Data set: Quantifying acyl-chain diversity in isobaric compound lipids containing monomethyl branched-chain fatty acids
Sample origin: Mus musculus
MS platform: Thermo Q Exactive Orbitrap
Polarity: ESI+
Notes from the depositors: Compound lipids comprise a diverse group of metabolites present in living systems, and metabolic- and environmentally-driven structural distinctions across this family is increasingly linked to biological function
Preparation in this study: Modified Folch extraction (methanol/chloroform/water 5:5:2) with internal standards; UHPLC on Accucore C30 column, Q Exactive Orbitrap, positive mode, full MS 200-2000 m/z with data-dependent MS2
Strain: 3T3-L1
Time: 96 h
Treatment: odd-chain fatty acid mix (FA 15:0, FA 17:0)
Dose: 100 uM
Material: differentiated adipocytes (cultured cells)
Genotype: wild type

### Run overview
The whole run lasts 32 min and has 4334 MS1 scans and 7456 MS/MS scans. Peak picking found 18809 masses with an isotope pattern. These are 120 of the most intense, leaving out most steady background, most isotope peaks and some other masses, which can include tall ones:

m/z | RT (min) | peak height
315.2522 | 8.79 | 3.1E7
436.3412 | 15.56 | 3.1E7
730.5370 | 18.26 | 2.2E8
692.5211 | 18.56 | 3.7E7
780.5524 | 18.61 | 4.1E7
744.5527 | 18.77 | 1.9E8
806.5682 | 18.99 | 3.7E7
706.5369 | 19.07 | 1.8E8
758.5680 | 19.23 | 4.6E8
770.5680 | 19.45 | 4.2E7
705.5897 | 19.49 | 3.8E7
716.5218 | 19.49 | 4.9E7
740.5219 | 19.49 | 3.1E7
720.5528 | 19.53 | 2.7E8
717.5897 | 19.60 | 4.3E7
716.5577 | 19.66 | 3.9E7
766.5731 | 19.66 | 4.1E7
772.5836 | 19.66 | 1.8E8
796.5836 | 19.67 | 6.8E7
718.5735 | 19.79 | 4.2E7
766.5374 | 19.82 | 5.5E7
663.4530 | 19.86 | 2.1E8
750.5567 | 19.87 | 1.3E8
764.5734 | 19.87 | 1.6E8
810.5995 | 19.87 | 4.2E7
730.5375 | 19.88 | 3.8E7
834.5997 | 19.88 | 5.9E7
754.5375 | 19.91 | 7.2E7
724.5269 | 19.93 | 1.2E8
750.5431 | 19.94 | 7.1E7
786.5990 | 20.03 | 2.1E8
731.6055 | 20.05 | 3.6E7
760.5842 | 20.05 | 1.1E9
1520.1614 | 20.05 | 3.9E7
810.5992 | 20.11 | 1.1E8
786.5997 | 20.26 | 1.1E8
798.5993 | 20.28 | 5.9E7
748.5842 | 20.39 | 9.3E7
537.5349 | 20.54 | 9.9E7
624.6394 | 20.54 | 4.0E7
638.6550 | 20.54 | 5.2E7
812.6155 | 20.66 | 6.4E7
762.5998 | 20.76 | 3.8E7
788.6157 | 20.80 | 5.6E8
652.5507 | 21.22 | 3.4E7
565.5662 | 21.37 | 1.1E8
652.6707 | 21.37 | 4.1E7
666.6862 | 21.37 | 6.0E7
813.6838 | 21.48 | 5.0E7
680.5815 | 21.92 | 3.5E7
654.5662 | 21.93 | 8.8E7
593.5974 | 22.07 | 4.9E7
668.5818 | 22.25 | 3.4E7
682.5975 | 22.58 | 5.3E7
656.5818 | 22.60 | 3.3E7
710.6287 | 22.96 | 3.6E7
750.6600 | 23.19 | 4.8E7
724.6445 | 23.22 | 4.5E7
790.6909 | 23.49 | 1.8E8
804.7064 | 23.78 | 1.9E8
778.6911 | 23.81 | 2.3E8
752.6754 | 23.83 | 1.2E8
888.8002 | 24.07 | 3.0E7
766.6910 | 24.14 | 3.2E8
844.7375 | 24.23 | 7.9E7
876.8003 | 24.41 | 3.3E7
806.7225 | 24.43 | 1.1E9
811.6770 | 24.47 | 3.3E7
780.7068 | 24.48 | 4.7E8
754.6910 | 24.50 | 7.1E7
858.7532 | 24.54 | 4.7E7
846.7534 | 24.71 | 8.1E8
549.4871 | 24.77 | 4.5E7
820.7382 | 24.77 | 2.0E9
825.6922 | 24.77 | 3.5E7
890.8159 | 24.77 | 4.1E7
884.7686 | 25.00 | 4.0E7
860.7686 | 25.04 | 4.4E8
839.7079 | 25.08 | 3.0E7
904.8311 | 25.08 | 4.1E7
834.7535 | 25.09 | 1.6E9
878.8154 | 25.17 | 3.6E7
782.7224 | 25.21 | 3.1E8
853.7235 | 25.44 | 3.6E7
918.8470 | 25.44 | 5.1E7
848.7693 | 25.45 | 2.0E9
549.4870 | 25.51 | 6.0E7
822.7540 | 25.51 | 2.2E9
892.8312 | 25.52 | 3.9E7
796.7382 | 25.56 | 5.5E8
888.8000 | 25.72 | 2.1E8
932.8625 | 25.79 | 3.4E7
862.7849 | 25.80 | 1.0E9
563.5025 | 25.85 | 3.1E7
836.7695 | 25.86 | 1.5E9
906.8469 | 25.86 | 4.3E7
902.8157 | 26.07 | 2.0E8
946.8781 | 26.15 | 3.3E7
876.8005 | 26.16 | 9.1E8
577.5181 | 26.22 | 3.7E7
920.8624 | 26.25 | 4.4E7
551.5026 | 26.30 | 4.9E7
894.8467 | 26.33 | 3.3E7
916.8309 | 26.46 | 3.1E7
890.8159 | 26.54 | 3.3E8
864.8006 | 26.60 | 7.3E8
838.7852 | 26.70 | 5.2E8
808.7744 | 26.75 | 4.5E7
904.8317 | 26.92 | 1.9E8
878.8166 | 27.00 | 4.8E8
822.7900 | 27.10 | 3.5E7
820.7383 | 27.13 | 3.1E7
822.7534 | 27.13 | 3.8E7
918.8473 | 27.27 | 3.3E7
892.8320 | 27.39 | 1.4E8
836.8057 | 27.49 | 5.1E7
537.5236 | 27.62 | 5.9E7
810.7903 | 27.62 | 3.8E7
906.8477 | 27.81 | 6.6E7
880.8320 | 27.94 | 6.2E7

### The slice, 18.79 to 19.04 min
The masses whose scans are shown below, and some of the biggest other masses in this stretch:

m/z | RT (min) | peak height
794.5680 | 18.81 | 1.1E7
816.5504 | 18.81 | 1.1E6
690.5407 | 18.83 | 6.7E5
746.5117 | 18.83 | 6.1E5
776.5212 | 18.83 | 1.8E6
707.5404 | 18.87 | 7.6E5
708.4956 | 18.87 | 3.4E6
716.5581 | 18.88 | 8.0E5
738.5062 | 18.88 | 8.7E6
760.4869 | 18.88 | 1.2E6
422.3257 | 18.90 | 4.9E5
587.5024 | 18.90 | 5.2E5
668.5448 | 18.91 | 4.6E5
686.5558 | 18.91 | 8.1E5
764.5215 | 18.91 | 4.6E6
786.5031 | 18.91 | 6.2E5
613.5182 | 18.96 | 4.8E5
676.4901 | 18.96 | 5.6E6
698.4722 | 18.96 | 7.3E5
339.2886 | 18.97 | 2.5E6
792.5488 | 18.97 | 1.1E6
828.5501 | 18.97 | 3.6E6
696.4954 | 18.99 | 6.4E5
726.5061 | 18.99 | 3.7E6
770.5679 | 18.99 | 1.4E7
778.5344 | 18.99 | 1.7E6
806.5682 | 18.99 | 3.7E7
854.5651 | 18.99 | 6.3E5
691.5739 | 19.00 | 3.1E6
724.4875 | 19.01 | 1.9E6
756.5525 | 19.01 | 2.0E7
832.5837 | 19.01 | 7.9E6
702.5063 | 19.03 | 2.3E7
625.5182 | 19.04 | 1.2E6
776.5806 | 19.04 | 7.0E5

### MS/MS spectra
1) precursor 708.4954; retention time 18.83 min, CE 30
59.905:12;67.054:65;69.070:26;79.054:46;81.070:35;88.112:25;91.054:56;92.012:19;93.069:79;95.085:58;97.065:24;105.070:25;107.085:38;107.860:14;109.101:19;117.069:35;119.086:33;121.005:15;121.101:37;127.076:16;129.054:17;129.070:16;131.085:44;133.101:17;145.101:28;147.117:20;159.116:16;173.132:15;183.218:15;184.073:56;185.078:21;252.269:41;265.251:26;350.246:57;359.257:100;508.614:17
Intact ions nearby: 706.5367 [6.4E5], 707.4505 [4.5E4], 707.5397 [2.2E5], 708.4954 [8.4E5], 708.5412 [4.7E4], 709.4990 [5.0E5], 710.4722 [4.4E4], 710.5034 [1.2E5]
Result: ether phosphatidylcholine; PC O-32:6; C40H70NO7P; [M+H]+.
Peak assignments: m/z 359.257 C23H35O3+; m/z 350.246 C24H32NO+; m/z 265.251 C18H33O+; m/z 252.269 C17H34N+; m/z 184.073 C5H15NO4P+; m/z 173.132 C13H17+; m/z 159.116 C12H15+; m/z 147.117 C11H15+; m/z 145.101 C11H13+; m/z 133.101 C10H13+; m/z 131.085 C10H11+; m/z 129.070 C10H9+; m/z 129.054 C6H9O3+; m/z 127.076 C7H11O2+; m/z 121.101 C9H13+; m/z 121.005 C3H6O3P+; m/z 119.086 C9H11+; m/z 117.069 C9H9+; m/z 109.101 C8H13+; m/z 107.085 C8H11+; m/z 105.070 C8H9+; m/z 97.065 C6H9O+; m/z 95.085 C7H11+; m/z 93.069 C7H9+; m/z 91.054 C7H7+; m/z 88.112 C5H14N+; m/z 81.070 C6H9+; m/z 79.054 C6H7+; m/z 69.070 C5H9+; m/z 67.054 C5H7+

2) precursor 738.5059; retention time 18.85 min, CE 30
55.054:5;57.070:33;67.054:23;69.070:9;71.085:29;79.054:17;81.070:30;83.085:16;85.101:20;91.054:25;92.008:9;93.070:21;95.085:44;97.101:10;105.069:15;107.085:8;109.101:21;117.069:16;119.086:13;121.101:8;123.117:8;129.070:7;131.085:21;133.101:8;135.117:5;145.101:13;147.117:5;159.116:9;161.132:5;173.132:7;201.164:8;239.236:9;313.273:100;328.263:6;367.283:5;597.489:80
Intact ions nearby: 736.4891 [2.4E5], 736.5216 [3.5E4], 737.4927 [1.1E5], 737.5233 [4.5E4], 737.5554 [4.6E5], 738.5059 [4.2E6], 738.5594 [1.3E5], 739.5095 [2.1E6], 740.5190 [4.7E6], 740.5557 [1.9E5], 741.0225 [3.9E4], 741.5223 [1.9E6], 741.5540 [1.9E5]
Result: The ion is C41H73NO8P+. (p = 1.00).
Peak assignments: m/z 367.283 C22H39O4+; m/z 328.263 C22H34NO+; m/z 313.273 C19H37O3+; m/z 239.236 C16H31O+; m/z 201.164 C15H21+; m/z 173.132 C13H17+; m/z 161.132 C12H17+; m/z 159.116 C12H15+; m/z 147.117 C11H15+; m/z 145.101 C11H13+; m/z 135.117 C10H15+; m/z 133.101 C10H13+; m/z 131.085 C10H11+; m/z 129.070 C10H9+; m/z 123.117 C9H15+; m/z 121.101 C9H13+; m/z 119.086 C9H11+; m/z 117.069 C9H9+; m/z 109.101 C8H13+; m/z 107.085 C8H11+; m/z 105.069 C8H9+; m/z 97.101 C7H13+; m/z 95.085 C7H11+; m/z 93.070 C7H9+; m/z 91.054 C7H7+; m/z 85.101 C6H13+; m/z 83.085 C6H11+; m/z 81.070 C6H9+; m/z 79.054 C6H7+; m/z 71.085 C5H11+; m/z 69.070 C5H9+; m/z 67.054 C5H7+; m/z 57.070 C4H9+; m/z 55.054 C4H7+

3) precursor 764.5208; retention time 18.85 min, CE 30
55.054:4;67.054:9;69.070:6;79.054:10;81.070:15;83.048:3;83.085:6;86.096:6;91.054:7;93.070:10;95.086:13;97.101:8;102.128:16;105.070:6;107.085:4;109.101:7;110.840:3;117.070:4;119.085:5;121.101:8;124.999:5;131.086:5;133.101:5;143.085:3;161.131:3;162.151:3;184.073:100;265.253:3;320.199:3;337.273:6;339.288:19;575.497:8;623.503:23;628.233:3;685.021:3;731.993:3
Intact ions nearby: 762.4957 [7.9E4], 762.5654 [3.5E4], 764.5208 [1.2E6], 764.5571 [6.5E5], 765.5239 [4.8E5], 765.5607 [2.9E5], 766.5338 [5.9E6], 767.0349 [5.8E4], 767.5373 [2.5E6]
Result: The ion is C43H75NO8P+. (p = 1.00).
Peak assignments: m/z 623.503 C41H67O4+; m/z 339.288 C21H39O3+; m/z 337.273 C21H37O3+; m/z 184.073 C5H15NO4P+; m/z 133.101 C10H13+; m/z 131.086 C10H11+; m/z 124.999 C2H6O4P+; m/z 121.101 C9H13+; m/z 119.085 C9H11+; m/z 109.101 C8H13+; m/z 105.070 C8H9+; m/z 102.128 C6H16N+; m/z 97.101 C7H13+; m/z 95.086 C7H11+; m/z 93.070 C7H9+; m/z 91.054 C7H7+; m/z 86.096 C5H12N+; m/z 83.085 C6H11+; m/z 81.070 C6H9+; m/z 79.054 C6H7+; m/z 69.070 C5H9+; m/z 67.054 C5H7+

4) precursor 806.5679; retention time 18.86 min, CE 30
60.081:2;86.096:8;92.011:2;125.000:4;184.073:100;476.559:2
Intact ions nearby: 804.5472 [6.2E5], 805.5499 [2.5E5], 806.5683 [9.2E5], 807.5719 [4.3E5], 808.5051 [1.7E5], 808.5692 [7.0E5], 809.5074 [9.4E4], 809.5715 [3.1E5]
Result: [M+H]+ of PC 38:6, C46H80NO8P (rule-based lipid annotation).
Peak assignments: m/z 184.073 C5H15NO4P+; m/z 86.096 C5H12N+

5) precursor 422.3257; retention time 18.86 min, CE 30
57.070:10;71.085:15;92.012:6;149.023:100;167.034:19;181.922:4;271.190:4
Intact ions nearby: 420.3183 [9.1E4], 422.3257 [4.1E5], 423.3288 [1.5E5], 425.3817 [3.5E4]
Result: Likely formula C25H40O4 ([M+NH4]+, ion C25H44NO4+). (p = 0.94).
Peak assignments: m/z 271.190 C15H27O4+; m/z 167.034 C8H7O4+; m/z 149.023 C8H5O3+; m/z 71.085 C5H11+; m/z 57.070 C4H9+

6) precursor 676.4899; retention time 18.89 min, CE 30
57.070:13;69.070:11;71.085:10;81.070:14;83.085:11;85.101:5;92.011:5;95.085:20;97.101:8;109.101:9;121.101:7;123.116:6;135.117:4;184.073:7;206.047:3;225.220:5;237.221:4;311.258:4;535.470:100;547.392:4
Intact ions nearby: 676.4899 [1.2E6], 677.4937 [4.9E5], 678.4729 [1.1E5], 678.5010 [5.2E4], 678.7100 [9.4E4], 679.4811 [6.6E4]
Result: The ion is C36H71NO8P+. (p = 1.00). Likely class: Glycerophospholipids.
Peak assignments: m/z 535.470 C34H63O4+; m/z 237.221 C16H29O+; m/z 225.220 C15H29O+; m/z 184.073 C5H15NO4P+; m/z 135.117 C10H15+; m/z 123.116 C9H15+; m/z 121.101 C9H13+; m/z 109.101 C8H13+; m/z 97.101 C7H13+; m/z 95.085 C7H11+; m/z 85.101 C6H13+; m/z 83.085 C6H11+; m/z 81.070 C6H9+; m/z 71.085 C5H11+; m/z 69.070 C5H9+; m/z 57.070 C4H9+

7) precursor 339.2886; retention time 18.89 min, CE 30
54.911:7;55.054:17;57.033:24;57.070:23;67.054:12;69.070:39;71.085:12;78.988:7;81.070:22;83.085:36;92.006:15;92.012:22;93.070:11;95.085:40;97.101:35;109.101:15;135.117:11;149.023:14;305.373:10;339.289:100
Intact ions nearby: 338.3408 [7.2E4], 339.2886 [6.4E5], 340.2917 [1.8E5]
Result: The ion is C21H39O3+. (p = 0.99).
Peak assignments: m/z 339.289 C21H39O3+ precursor; m/z 135.117 C10H15+; m/z 109.101 C8H13+; m/z 97.101 C7H13+; m/z 95.085 C7H11+; m/z 93.070 C7H9+; m/z 83.085 C6H11+; m/z 81.070 C6H9+; m/z 71.085 C5H11+; m/z 69.070 C5H9+; m/z 67.054 C5H7+; m/z 57.070 C4H9+; m/z 57.033 C3H5O+; m/z 55.054 C4H7+

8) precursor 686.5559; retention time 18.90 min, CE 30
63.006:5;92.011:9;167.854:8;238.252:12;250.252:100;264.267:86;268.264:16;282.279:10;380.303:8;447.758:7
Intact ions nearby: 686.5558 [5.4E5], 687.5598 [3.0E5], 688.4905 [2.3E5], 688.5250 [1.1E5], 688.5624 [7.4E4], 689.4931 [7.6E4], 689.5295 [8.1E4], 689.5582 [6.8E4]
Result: Level 3: HexCer 33:1;O2 | C39H75NO8 | [M+H]+. Sum composition; the individual chains are not resolved.
Peak assignments: m/z 282.279 C18H36NO+; m/z 268.264 C17H34NO+; m/z 250.252 C17H32N+; m/z 238.252 C16H32N+

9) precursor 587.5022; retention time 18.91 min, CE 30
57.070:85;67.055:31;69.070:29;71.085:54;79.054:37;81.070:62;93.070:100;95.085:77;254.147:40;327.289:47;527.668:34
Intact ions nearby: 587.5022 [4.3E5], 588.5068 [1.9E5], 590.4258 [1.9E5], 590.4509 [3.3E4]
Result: Ion formula probably C38H67O4+. (p = 0.89).
Peak assignments: m/z 327.289 C20H39O3+; m/z 95.085 C7H11+; m/z 93.070 C7H9+; m/z 81.070 C6H9+; m/z 79.054 C6H7+; m/z 71.085 C5H11+; m/z 69.070 C5H9+; m/z 67.055 C5H7+; m/z 57.070 C4H9+

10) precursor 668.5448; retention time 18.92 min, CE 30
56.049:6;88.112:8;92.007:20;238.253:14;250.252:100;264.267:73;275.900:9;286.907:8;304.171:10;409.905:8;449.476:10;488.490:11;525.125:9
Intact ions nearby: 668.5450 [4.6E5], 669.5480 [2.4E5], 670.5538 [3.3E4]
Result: Elutes with scan 8, and together they fit one molecule, C39H75NO8, as [M+H]+ there and [M+H-H2O]+ here. The ion is then C39H74NO7+.

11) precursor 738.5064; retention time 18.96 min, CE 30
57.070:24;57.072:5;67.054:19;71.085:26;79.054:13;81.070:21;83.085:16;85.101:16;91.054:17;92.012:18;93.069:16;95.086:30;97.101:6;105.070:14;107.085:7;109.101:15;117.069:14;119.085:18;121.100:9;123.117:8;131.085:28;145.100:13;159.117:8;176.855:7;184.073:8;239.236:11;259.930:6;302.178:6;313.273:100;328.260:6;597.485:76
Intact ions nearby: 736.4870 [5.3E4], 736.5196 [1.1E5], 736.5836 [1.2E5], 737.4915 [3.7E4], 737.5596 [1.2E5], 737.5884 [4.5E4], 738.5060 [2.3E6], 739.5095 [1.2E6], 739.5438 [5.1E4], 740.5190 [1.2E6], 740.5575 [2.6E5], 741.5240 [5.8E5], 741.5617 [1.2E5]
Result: The ion is C41H73NO8P+. (p = 1.00).
Peak assignments: m/z 597.485 C39H65O4+; m/z 313.273 C19H37O3+; m/z 239.236 C16H31O+; m/z 184.073 C5H15NO4P+; m/z 159.117 C12H15+; m/z 145.100 C11H13+; m/z 131.085 C10H11+; m/z 123.117 C9H15+; m/z 121.100 C9H13+; m/z 119.085 C9H11+; m/z 117.069 C9H9+; m/z 109.101 C8H13+; m/z 107.085 C8H11+; m/z 105.070 C8H9+; m/z 97.101 C7H13+; m/z 95.086 C7H11+; m/z 93.069 C7H9+; m/z 91.054 C7H7+; m/z 85.101 C6H13+; m/z 83.085 C6H11+; m/z 81.070 C6H9+; m/z 79.054 C6H7+; m/z 71.085 C5H11+; m/z 67.054 C5H7+; m/z 57.070 C4H9+

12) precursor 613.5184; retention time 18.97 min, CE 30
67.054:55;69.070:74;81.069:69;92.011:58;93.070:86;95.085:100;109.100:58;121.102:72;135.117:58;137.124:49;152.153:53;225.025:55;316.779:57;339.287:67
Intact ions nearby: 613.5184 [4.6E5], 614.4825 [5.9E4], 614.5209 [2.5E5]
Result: The ion is C40H69O4+. (p = 0.90).
Peak assignments: m/z 135.117 C10H15+; m/z 121.102 C9H13+; m/z 109.100 C8H13+; m/z 95.085 C7H11+; m/z 93.070 C7H9+; m/z 81.069 C6H9+; m/z 69.070 C5H9+; m/z 67.054 C5H7+

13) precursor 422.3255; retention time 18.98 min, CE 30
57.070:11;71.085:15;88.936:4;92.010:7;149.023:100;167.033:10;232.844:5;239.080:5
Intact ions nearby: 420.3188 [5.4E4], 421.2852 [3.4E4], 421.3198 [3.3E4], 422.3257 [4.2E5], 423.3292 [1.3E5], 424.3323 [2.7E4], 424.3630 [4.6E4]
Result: Likely formula C25H40O4 ([M+NH4]+, ion C25H44NO4+). (p = 0.93).
Peak assignments: m/z 167.033 C8H7O4+; m/z 149.023 C8H5O3+; m/z 71.085 C5H11+; m/z 57.070 C4H9+

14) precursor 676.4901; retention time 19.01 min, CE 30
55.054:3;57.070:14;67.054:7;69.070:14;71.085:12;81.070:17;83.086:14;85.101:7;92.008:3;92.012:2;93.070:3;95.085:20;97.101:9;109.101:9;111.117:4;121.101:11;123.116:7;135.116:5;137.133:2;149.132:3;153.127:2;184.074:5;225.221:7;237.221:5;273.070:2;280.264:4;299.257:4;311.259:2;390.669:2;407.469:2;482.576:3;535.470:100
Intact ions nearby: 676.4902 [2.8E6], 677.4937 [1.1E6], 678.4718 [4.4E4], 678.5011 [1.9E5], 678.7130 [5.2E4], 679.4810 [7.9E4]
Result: The ion is C36H71NO8P+. (p = 1.00).
Peak assignments: m/z 535.470 C34H63O4+; m/z 237.221 C16H29O+; m/z 225.221 C15H29O+; m/z 184.074 C5H15NO4P+; m/z 135.116 C10H15+; m/z 123.116 C9H15+; m/z 121.101 C9H13+; m/z 109.101 C8H13+; m/z 97.101 C7H13+; m/z 95.085 C7H11+; m/z 85.101 C6H13+; m/z 83.086 C6H11+; m/z 81.070 C6H9+; m/z 71.085 C5H11+; m/z 69.070 C5H9+; m/z 67.054 C5H7+; m/z 57.070 C4H9+

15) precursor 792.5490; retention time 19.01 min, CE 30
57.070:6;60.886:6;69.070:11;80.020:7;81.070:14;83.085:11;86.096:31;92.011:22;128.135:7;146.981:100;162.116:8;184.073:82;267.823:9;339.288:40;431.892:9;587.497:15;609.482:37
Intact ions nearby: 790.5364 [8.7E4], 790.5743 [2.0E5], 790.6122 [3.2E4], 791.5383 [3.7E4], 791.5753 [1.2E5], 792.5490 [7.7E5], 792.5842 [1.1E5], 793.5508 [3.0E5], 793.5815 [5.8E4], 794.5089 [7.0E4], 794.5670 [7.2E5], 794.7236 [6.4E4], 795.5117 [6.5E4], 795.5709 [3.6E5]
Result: Ion formula probably C43H80NNaO8P+.
Peak assignments: m/z 587.497 C36H68NaO4+; m/z 339.288 C21H39O3+; m/z 146.981 C2H5NaO4P+; m/z 92.011 C3H3NNaO+; m/z 86.096 C5H12N+; m/z 83.085 C6H11+; m/z 81.070 C6H9+; m/z 69.070 C5H9+; m/z 57.070 C4H9+

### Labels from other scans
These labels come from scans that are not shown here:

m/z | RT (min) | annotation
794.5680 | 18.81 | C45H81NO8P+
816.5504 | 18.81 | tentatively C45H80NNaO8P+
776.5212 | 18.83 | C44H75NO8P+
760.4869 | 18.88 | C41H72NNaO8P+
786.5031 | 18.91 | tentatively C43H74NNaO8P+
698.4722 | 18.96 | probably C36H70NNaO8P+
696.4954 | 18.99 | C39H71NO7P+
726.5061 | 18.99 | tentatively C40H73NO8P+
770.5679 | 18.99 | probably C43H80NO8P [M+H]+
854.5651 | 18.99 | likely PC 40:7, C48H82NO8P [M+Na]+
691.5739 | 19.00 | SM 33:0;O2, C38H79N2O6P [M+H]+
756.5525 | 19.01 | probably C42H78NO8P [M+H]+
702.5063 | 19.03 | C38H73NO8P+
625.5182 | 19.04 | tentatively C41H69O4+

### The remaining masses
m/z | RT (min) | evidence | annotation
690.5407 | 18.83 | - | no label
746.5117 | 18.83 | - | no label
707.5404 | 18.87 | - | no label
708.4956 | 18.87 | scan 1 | PC O-32:6, C40H70NO7P [M+H]+
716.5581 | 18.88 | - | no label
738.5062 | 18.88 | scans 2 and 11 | C41H73NO8P+
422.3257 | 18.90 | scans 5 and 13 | probably C25H40O4 [M+NH4]+
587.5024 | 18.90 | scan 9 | tentatively C38H67O4+
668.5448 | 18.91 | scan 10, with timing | probably [M+H-H2O]+ of the molecule that gives 686.5558 (HexCer 33:1;O2)
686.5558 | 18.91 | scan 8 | HexCer 33:1;O2, C39H75NO8 [M+H]+
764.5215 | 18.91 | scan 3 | C43H75NO8P+
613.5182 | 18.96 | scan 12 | C40H69O4+
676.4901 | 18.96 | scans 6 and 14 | C36H71NO8P+
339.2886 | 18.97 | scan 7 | C21H39O3+
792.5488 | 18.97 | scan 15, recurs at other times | tentatively C43H80NNaO8P+ (perhaps background, or a peak's tail)
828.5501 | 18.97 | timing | probably [M+Na]+ of the molecule that gives 806.5682 (PC 38:6)
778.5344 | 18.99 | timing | probably [M+Na]+ of the molecule that gives 756.5525 (C42H78NO8P)
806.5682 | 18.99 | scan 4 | PC 38:6, C46H80NO8P [M+H]+
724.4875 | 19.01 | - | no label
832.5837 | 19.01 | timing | probably [M+H]+ of the molecule that gives 854.5651 (likely PC 40:7)
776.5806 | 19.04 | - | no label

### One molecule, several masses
- At 18.91 min, 2 masses probably come from one molecule, HexCer 33:1;O2 (C39H75NO8): 686.5558 [M+H]+ and 668.5448 [M+H-H2O]+.
- At 18.99 min, 2 masses probably come from one molecule, PC 38:6 (C46H80NO8P): 806.5682 [M+H]+ and 828.5501 [M+Na]+.
- At 18.99 min, 2 masses probably come from one molecule, likely PC 40:7 (C48H82NO8P): 854.5651 [M+Na]+ and 832.5837 [M+H]+.
- At 19.01 min, 2 masses probably come from one molecule, C42H78NO8P: 756.5525 [M+H]+ and 778.5344 [M+Na]+.